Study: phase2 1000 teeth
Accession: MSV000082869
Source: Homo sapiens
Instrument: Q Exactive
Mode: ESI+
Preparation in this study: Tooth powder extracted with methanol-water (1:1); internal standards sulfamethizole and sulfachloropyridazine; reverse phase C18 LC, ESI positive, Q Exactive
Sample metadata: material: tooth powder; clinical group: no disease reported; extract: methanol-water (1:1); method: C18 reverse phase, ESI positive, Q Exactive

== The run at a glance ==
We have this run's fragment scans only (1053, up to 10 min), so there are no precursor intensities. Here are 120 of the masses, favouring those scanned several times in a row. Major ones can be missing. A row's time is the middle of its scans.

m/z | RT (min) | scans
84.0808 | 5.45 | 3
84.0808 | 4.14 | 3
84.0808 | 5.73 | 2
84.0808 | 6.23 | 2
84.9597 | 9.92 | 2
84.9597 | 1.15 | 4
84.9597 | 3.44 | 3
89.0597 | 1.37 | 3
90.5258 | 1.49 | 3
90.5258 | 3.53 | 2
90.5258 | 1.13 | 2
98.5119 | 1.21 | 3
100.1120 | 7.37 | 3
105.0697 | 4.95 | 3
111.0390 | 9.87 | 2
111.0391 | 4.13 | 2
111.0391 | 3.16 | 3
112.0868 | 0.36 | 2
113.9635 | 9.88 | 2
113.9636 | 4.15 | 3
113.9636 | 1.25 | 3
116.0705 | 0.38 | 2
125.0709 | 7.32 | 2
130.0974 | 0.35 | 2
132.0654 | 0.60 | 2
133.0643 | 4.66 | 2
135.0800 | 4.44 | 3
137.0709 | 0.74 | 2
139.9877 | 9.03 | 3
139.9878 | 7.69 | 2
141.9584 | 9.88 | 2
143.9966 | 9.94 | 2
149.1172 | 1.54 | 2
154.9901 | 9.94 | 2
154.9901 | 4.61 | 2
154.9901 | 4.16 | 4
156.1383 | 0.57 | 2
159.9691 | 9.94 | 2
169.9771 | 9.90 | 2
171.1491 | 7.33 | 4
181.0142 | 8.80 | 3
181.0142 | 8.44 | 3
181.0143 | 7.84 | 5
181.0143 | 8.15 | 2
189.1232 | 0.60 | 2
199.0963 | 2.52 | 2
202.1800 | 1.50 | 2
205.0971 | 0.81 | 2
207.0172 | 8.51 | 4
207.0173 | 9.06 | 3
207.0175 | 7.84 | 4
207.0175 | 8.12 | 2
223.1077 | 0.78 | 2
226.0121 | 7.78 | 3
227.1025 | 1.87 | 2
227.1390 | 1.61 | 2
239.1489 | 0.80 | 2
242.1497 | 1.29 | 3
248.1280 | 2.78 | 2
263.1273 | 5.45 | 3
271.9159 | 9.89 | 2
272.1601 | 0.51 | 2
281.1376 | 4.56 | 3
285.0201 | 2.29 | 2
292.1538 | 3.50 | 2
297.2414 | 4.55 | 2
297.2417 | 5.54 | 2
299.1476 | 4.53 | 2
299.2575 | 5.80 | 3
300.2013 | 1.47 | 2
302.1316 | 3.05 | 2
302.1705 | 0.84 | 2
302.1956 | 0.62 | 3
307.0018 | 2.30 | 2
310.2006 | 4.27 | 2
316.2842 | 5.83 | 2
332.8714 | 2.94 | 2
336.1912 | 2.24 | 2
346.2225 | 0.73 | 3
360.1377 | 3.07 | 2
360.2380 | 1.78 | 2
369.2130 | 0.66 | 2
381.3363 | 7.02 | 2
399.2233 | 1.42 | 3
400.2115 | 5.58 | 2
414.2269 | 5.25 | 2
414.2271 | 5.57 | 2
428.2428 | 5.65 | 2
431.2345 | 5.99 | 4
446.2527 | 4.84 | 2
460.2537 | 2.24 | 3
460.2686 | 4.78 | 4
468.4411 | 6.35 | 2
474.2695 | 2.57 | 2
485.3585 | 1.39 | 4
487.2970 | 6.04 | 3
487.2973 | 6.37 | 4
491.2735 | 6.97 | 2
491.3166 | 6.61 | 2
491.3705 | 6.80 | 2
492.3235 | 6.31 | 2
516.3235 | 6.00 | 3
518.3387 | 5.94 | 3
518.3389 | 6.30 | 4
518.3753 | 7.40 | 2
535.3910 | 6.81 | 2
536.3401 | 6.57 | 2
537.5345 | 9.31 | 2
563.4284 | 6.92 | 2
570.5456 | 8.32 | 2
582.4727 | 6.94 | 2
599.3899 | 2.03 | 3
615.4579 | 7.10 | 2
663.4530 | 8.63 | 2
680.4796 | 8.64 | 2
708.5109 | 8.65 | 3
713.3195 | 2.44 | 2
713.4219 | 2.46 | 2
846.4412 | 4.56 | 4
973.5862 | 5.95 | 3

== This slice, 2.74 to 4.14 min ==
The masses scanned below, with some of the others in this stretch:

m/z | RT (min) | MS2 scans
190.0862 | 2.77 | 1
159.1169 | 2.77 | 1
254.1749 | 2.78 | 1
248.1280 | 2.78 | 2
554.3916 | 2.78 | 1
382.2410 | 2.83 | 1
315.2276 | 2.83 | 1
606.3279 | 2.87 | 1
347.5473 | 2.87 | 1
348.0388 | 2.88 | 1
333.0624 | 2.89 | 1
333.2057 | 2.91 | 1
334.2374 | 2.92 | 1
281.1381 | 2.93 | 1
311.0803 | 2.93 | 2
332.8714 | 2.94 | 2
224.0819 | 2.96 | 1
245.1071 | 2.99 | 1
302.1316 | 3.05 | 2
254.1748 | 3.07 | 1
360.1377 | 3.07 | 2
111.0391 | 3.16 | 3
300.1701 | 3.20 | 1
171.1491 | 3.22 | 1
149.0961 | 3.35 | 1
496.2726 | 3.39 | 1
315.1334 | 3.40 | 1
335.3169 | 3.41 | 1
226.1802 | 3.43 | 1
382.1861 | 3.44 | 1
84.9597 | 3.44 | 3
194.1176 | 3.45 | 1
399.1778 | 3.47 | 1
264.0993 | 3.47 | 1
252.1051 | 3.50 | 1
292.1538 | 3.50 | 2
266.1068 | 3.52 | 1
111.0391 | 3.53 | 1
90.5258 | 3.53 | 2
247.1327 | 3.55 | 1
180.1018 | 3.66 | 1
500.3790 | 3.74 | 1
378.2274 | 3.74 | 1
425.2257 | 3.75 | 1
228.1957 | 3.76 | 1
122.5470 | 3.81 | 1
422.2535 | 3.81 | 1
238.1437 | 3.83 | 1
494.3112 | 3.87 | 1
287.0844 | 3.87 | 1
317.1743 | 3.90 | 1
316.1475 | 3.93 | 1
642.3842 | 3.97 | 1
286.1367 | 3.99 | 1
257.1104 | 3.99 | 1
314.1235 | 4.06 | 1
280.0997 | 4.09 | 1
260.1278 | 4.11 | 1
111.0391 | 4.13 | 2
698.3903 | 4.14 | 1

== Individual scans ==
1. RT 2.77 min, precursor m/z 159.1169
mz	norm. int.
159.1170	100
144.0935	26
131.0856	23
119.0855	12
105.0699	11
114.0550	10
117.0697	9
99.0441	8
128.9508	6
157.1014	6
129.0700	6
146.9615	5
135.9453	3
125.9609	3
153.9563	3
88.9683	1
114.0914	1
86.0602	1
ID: Ion formula C12H15+; adduct and structure open. (p = 1.00).
Peak assignments: 105.0699 C8H9+ (loss of C4H6); 117.0697 C9H9+ (loss of C3H6); 119.0855 C9H11+ (loss of C3H4); 129.0700 C10H9+ (loss of C2H6); 131.0856 C10H11+ (loss of C2H4); 144.0935 C11H12+•; 159.1170 C12H15+ (precursor)

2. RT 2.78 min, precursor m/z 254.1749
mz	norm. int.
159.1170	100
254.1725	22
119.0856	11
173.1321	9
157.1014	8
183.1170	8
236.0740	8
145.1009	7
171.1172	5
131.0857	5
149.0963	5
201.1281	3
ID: Ion C14H24NO3+, likely [M+NH4]+ of C14H20O3; structure open. (p = 0.88).
Peak assignments: 119.0856 C9H11+; 131.0857 C10H11+; 145.1009 C11H13+; 149.0963 C10H13O+; 157.1014 C12H13+; 159.1170 C12H15+; 171.1172 C13H15+; 173.1321 C13H17+; 183.1170 C14H15+; 254.1725 C14H24NO3+ (precursor)

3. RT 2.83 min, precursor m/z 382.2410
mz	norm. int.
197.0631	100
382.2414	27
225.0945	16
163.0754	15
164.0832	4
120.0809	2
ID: Best formula C21H35NO3S as [M+H]+; not identified further.
Peak assignments: 163.0754 C10H11O2+; 197.0631 C10H13O2S+; 225.0945 C12H17O2S+; 382.2414 C21H36NO3S+ (precursor)

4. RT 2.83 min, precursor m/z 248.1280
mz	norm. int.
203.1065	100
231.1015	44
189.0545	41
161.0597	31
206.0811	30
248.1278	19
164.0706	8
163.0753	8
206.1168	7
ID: Ion formula C14H18NO3+; adduct and structure open. (p = 1.00).
Peak assignments: 161.0597 C10H9O2+ (loss of C4H9NO); 163.0753 C10H11O2+ (loss of C4H7NO); 164.0706 C9H10NO2+ (loss of C5H8O); 189.0545 C11H9O3+ (loss of C3H9N); 203.1065 C13H15O2+ (loss of CH3NO); 206.0811 C11H12NO3+ (loss of C3H6); 206.1168 C12H16NO2+ (loss of C2H2O); 231.1015 C14H15O3+ (loss of NH3); 248.1278 C14H18NO3+ (precursor)

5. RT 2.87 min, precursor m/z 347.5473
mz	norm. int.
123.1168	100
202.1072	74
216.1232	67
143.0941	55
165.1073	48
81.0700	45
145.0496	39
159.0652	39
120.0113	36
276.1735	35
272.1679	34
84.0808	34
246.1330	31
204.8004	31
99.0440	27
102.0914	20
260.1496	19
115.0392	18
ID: Small ions: 123.1168 C9H15+, 115.0392 C5H7O3+, 102.0914 C5H12NO+, 99.0440 C5H7O2+, 84.0808 C5H10N+, 81.0700 C6H9+. No formula scored well. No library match.

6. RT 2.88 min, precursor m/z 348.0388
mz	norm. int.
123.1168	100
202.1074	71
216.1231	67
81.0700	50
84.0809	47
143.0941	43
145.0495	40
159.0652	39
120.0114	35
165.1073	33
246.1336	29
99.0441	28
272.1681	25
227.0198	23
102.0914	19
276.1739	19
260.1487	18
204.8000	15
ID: Small ions: 123.1168 C9H15+, 102.0914 C5H12NO+, 99.0441 C5H7O2+, 84.0809 C5H10N+, 81.0700 C6H9+. No formula scored well. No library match.

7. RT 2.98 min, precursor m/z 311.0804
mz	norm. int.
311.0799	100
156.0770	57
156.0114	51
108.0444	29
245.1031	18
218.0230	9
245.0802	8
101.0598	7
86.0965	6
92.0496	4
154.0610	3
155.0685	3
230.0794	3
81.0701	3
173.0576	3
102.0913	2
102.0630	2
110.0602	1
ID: Level 2: Sulfadimethoxine | C12H14N4O4S | [M+H]+ | COc1cc(NS(=O)(=O)c2ccc(N)cc2)nc(OC)n1. (Benzenoids > Benzene and substituted derivatives).
Peak assignments: 92.0496 C6H6N+; 108.0444 C6H6NO+; 110.0602 C6H8NO+; 154.0610 C6H8N3O2+; 156.0114 C6H6NO2S+; 156.0770 C6H10N3O2+; 218.0230 C6H8N3O4S+ (loss of C6H7N); 245.1031 C12H13N4O2+ (loss of H2O2S); 311.0799 C12H15N4O4S+ (precursor)

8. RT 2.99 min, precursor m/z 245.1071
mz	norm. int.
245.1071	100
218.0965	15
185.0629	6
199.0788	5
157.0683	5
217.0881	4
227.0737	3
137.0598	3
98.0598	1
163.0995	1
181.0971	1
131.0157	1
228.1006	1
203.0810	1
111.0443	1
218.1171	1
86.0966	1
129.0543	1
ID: Best ion formula, uncertain: C17H13N2+. (p = 0.55).
Possible structures for C17H12N2 [M+H]+ (probability): benzo[a]acridin-11-amine, Nc1cccc2nc3ccc4ccccc4c3cc12, p=10%; 3-methylbenzo[b][1,10]phenanthroline, Cc1cnc2c(ccc3cc4ccccc4nc32)c1, p=4%; 2-phenyl-2-quinolin-2-ylacetonitrile, N#CC(c1ccccc1)c1ccc2ccccc2n1, p=3%; other, p=83%
Peak assignments: 217.0881 C16H11N+•; 218.0965 C16H12N+ (loss of HCN); 227.0737 C17H9N+•; 245.1071 C17H13N2+ (precursor)

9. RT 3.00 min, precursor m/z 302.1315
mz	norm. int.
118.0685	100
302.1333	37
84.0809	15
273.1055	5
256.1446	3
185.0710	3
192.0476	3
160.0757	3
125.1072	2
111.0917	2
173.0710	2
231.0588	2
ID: Best ion formula, uncertain: C16H20N3OS+. (p = 0.53).
Peak assignments: 84.0809 C5H10N+; 118.0685 C5H12NS+; 273.1055 C15H17N2OS+ (loss of CH3N); 302.1333 C16H20N3OS+ (precursor)

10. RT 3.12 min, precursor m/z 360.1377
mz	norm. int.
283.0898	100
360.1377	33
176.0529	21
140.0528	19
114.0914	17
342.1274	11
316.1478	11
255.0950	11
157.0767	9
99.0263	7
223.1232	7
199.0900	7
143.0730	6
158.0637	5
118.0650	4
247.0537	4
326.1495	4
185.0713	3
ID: Ion C18H22N3O3S+, likely [M+H]+ of C18H21N3O3S; structure open. (p = 0.85).
Peak assignments: 99.0263 C5H7S+; 114.0914 C6H12NO+; 118.0650 C8H8N+; 140.0528 C7H10NS+; 157.0767 C10H9N2+; 158.0637 C7H12NOS+; 176.0529 C10H10NS+; 199.0900 C9H15N2OS+; 223.1232 C15H15N2+; 255.0950 C15H15N2S+; 283.0898 C16H15N2OS+ (loss of C2H7NO2); 316.1478 C17H22N3OS+ (loss of CO2); 342.1274 C18H20N3O2S+ (loss of H2O); 360.1377 C18H22N3O3S+ (precursor)

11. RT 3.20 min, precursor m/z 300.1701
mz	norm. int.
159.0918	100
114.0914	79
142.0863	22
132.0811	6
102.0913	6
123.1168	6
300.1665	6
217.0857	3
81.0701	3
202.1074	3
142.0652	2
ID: Ion C17H22N3O2+, likely [M+H]+ of C17H21N3O2; structure open. (p = 0.81).
Peak assignments: 102.0913 C5H12NO+; 114.0914 C6H12NO+; 123.1168 C9H15+; 132.0811 C9H10N+; 142.0863 C7H12NO2+; 159.0918 C10H11N2+

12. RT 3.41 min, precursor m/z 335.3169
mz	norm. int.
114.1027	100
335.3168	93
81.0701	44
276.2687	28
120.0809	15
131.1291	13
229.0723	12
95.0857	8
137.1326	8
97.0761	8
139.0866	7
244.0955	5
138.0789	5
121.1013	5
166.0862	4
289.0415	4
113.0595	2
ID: Ion formula C20H39N4+; adduct and structure open. (p = 0.97).
Peak assignments: 81.0701 C6H9+; 95.0857 C7H11+; 97.0761 C5H9N2+; 114.1027 C5H12N3+; 120.0809 C8H10N+; 121.1013 C9H13+; 131.1291 C5H15N4+; 137.1326 C10H17+; 276.2687 C19H34N+ (loss of CH5N3); 335.3168 C20H39N4+ (precursor)

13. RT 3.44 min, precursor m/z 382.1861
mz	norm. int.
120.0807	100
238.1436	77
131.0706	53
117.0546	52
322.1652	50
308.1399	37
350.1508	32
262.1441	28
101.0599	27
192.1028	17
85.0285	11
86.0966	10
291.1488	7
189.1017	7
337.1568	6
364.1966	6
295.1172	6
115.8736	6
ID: Ion formula C19H28NO7+; adduct and structure open. (p = 0.96).
Peak assignments: 85.0285 C4H5O2+; 86.0966 C5H12N+; 101.0599 C5H9O2+; 117.0546 C5H9O3+; 120.0807 C8H10N+; 131.0706 C6H11O3+; 192.1028 C11H14NO2+; 238.1436 C13H20NO3+; 262.1441 C15H20NO3+; 295.1172 C15H19O6+ (loss of C4H9NO); 322.1652 C17H24NO5+ (loss of C2H4O2)

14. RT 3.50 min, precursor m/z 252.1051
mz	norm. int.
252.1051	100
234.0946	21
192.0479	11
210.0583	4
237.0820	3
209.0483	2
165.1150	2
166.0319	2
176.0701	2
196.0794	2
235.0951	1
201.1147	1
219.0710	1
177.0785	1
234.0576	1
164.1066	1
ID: Ion C13H18NO2S+, likely [M+H]+ of C13H17NO2S; structure open. (p = 0.95).
Peak assignments: 165.1150 C10H15NO+•; 166.0319 C8H8NOS+ (loss of C5H10O); 176.0701 C10H10NO2+ (loss of C3H8S); 192.0479 C10H10NOS+ (loss of C3H8O); 196.0794 C10H14NOS+ (loss of C3H4O); 210.0583 C10H12NO2S+ (loss of C3H6); 234.0946 C13H16NOS+ (loss of H2O); 237.0820 C12H15NO2S+•; 252.1051 C13H18NO2S+ (precursor)

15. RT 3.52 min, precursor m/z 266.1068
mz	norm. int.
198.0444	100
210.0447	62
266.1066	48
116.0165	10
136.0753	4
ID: Ion C11H16N5OS+, likely [M+H]+ of C11H15N5OS; structure open. (p = 0.90). Class: Imidazopyrimidines. A better scan would help confirm this.
Possible structures for C11H15N5OS [M+H]+ (probability): CSc1nc(NCC=C(C)C)c2[nH]c(=O)[nH]c2n1 (in silico), p=12%; other, p=88%
Peak assignments: 116.0165 C4H6NOS+; 198.0444 C6H8N5OS+ (loss of C5H8); 210.0447 C7H8N5OS+ (loss of C4H8); 266.1066 C11H16N5OS+ (precursor)

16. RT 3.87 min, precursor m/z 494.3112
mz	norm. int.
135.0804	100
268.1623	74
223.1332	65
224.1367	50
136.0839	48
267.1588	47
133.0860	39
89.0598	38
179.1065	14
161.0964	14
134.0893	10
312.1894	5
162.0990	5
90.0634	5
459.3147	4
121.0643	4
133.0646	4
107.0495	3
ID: Ion C27H44NO7+, likely [M+NH4]+ of C27H40O7; structure open. (p = 0.95).
Peak assignments: 135.0804 C9H11O+; 161.0964 C11H13O+; 179.1065 C11H15O2+; 223.1332 C13H19O3+; 267.1588 C15H23O4+

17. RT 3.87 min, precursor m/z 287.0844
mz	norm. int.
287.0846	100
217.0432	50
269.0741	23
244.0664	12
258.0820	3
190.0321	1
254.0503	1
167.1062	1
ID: Ion C15H15N2O2S+, likely [M+H]+ of C15H14N2O2S; structure open. (p = 0.71).
Possible structures for C15H14N2O2S [M+H]+ (probability): CC(C)C(=O)Nc1nc(-c2cc3ccccc3o2)cs1, p=11%; other, p=89%
Peak assignments: 217.0432 C11H9N2OS+ (loss of C4H6O); 244.0664 C13H12N2OS+•; 269.0741 C15H13N2OS+ (loss of H2O); 287.0846 C15H15N2O2S+ (precursor)

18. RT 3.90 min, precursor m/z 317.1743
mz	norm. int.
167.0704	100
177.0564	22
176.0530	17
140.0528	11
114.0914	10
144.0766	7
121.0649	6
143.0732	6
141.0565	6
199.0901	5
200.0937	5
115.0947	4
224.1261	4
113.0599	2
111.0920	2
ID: Ion formula C19H25O4+; adduct and structure open. A better scan would help confirm this. (p = 0.97).
Peak assignments: 121.0649 C8H9O+; 167.0704 C9H11O3+

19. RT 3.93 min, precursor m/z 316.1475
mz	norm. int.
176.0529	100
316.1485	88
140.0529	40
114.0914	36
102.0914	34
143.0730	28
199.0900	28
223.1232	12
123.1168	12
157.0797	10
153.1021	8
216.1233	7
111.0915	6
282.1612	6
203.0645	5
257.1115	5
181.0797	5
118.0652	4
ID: C17H22N3OS+ fits the precursor's mass; [M+H]+ of C17H21N3OS. Structure not assigned.
Peak assignments: 102.0914 C5H12NO+; 111.0915 C6H11N2+; 114.0914 C6H12NO+; 118.0652 C8H8N+; 123.1168 C9H15+; 140.0529 C7H10NS+; 143.0730 C10H9N+•; 153.1021 C8H13N2O+; 157.0797 C7H13N2S+; 176.0529 C10H10NS+; 181.0797 C9H13N2S+; 199.0900 C9H15N2OS+; 203.0645 C11H11N2S+; 223.1232 C15H15N2+ (loss of C2H7NOS); 257.1115 C15H17N2S+ (loss of C2H5NO); 282.1612 C17H20N3O+ (loss of H2S); 316.1485 C17H22N3OS+ (precursor)

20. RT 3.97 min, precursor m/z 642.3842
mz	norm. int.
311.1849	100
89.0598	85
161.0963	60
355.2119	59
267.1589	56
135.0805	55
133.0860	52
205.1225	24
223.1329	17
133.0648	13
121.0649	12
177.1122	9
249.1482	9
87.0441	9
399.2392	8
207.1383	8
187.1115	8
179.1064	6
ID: Ion C33H56NO11+, likely [M+NH4]+ of C33H52O11; structure open. (p = 0.94).
Possible structures for C33H52O11 [M+NH4]+ (probability): CC(C)(c1ccc(OCCOCCOCCOCCO)cc1)c1ccc(OCCOCCOCCOCCOCCO)cc1 (in silico), p=19%; other, p=81%
Peak assignments: 87.0441 C4H7O2+; 89.0598 C4H9O2+; 121.0649 C8H9O+; 133.0648 C9H9O+; 133.0860 C6H13O3+; 135.0805 C9H11O+; 161.0963 C11H13O+; 177.1122 C8H17O4+; 179.1064 C11H15O2+; 187.1115 C13H15O+; 205.1225 C13H17O2+; 207.1383 C13H19O2+; 223.1329 C13H19O3+; 249.1482 C15H21O3+; 267.1589 C15H23O4+; 311.1849 C17H27O5+; 355.2119 C19H31O6+; 399.2392 C21H35O7+

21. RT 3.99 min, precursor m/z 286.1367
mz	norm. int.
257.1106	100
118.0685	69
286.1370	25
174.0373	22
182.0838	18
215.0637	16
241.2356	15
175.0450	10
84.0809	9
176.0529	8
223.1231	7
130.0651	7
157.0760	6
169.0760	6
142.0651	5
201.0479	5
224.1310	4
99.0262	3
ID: Ion C16H20N3S+, likely [M+H]+ of C16H19N3S; structure open. (p = 0.82).
Peak assignments: 84.0809 C5H10N+; 118.0685 C5H12NS+; 130.0651 C9H8N+; 142.0651 C10H8N+; 157.0760 C10H9N2+; 169.0760 C11H9N2+; 174.0373 C10H8NS+; 175.0450 C10H9NS+•; 176.0529 C10H10NS+; 182.0838 C12H10N2+•; 201.0479 C11H9N2S+ (loss of C5H11N); 215.0637 C12H11N2S+ (loss of C4H9N); 223.1231 C15H15N2+ (loss of CH5NS); 257.1106 C15H17N2S+ (loss of CH3N); 286.1370 C16H20N3S+ (precursor)

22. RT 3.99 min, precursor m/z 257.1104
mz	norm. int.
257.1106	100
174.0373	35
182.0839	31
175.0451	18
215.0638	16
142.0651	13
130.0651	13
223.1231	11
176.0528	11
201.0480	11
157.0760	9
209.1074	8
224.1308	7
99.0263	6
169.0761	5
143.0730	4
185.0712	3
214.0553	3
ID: Best ion formula, uncertain: C15H17N2S+. (p = 0.80).
Peak assignments: 99.0263 C5H7S+; 130.0651 C9H8N+; 142.0651 C10H8N+; 143.0730 C10H9N+•; 157.0760 C10H9N2+; 169.0761 C11H9N2+ (loss of C4H8S); 174.0373 C10H8NS+ (loss of C5H9N); 175.0451 C10H9NS+•; 176.0528 C10H10NS+ (loss of C5H7N); 182.0839 C12H10N2+•; 201.0480 C11H9N2S+ (loss of C4H8); 209.1074 C14H13N2+ (loss of CH4S); 215.0638 C12H11N2S+ (loss of C3H6); 223.1231 C15H15N2+ (loss of H2S); 224.1308 C15H16N2+•; 257.1106 C15H17N2S+ (precursor)

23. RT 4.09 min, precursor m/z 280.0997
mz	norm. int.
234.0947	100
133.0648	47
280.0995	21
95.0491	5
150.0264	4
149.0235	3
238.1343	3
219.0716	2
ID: Best ion formula, uncertain: C14H18NO3S+. (p = 0.75).
Peak assignments: 95.0491 C6H7O+; 133.0648 C9H9O+; 234.0947 C13H16NOS+ (loss of CH2O2); 280.0995 C14H18NO3S+ (precursor)

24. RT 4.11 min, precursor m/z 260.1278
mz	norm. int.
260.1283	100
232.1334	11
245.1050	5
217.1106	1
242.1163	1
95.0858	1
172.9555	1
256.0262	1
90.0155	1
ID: Ion formula C15H18NO3+; adduct and structure open. (p = 0.99).
Possible structures for C15H17NO3 [M+H]+ (probability): COC1=C(C)C(=O)c2c(c(C)c3n2CCCC3)C1=O, p=26%; COc1cc(OC)c2[nH]c3c(c2c1C=O)CCCC3, p=3%; other, p=71%
Peak assignments: 95.0858 C7H11+; 217.1106 C13H15NO2+•; 232.1334 C14H18NO2+ (loss of CO); 245.1050 C14H15NO3+•; 260.1283 C15H18NO3+ (precursor)

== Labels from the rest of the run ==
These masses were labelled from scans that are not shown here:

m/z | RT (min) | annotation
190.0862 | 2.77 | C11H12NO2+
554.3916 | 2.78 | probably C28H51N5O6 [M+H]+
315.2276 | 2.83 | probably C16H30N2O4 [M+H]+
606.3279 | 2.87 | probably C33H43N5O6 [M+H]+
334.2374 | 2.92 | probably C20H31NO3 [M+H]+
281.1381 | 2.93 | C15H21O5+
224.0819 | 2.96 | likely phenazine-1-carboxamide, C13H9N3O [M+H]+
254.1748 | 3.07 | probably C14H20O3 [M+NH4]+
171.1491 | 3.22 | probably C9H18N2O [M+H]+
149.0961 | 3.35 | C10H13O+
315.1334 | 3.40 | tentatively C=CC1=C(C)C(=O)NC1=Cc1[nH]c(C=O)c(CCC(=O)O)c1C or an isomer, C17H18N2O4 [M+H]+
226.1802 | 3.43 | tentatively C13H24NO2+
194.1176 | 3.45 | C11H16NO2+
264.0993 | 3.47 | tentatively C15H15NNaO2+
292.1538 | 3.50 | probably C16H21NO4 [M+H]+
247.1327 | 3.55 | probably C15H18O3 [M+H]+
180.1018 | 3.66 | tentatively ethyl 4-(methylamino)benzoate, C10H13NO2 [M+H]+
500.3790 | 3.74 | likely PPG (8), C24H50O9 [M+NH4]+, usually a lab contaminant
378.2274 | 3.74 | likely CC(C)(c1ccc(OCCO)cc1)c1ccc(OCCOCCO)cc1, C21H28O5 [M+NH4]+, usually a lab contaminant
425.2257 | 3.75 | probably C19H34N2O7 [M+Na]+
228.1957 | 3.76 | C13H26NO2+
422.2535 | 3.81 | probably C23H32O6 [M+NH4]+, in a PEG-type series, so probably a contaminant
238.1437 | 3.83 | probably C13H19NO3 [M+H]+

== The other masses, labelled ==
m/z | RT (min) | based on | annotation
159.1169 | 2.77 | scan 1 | C12H15+
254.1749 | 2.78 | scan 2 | probably C14H20O3 [M+NH4]+
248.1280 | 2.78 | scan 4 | C14H18NO3+
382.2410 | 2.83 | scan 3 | probably C21H35NO3S [M+H]+
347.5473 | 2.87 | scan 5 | unassigned
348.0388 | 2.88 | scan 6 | unassigned
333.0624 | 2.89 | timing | probably [M+Na]+ of the molecule that gives 311.0803 (putatively Sulfadimethoxine), often an added standard
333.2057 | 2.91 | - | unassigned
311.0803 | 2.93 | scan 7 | putatively Sulfadimethoxine, C12H14N4O4S [M+H]+, often an added standard
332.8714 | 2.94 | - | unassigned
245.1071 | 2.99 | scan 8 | tentatively C17H13N2+
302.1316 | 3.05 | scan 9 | tentatively C16H20N3OS+
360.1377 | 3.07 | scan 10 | probably C18H21N3O3S [M+H]+
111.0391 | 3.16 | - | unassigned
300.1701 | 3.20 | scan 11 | probably C17H21N3O2 [M+H]+
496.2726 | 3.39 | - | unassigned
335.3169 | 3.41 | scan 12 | C20H39N4+
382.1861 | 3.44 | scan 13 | C19H28NO7+
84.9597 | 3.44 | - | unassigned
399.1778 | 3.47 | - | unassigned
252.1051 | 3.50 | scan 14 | probably C13H17NO2S [M+H]+
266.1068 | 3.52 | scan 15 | probably C11H15N5OS [M+H]+
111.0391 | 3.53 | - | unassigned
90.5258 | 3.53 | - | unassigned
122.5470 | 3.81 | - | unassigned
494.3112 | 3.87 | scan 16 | probably C27H40O7 [M+NH4]+
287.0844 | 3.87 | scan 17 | probably C15H14N2O2S [M+H]+
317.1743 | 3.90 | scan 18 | probably C19H25O4+
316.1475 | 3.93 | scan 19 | probably C17H21N3OS [M+H]+
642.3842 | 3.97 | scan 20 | probably C33H52O11 [M+NH4]+, in a PEG-type series, so probably a contaminant
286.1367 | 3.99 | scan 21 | probably C16H19N3S [M+H]+
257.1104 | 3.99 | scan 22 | tentatively C15H17N2S+
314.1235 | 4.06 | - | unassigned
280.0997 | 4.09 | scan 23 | tentatively C14H18NO3S+
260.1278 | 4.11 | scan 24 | C15H18NO3+
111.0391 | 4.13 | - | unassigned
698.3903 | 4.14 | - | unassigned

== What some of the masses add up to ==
- At 2.93 min, 2 masses probably come from one molecule, putatively Sulfadimethoxine (C12H14N4O4S), often an added standard: 311.0803 [M+H]+ and 333.0624 [M+Na]+.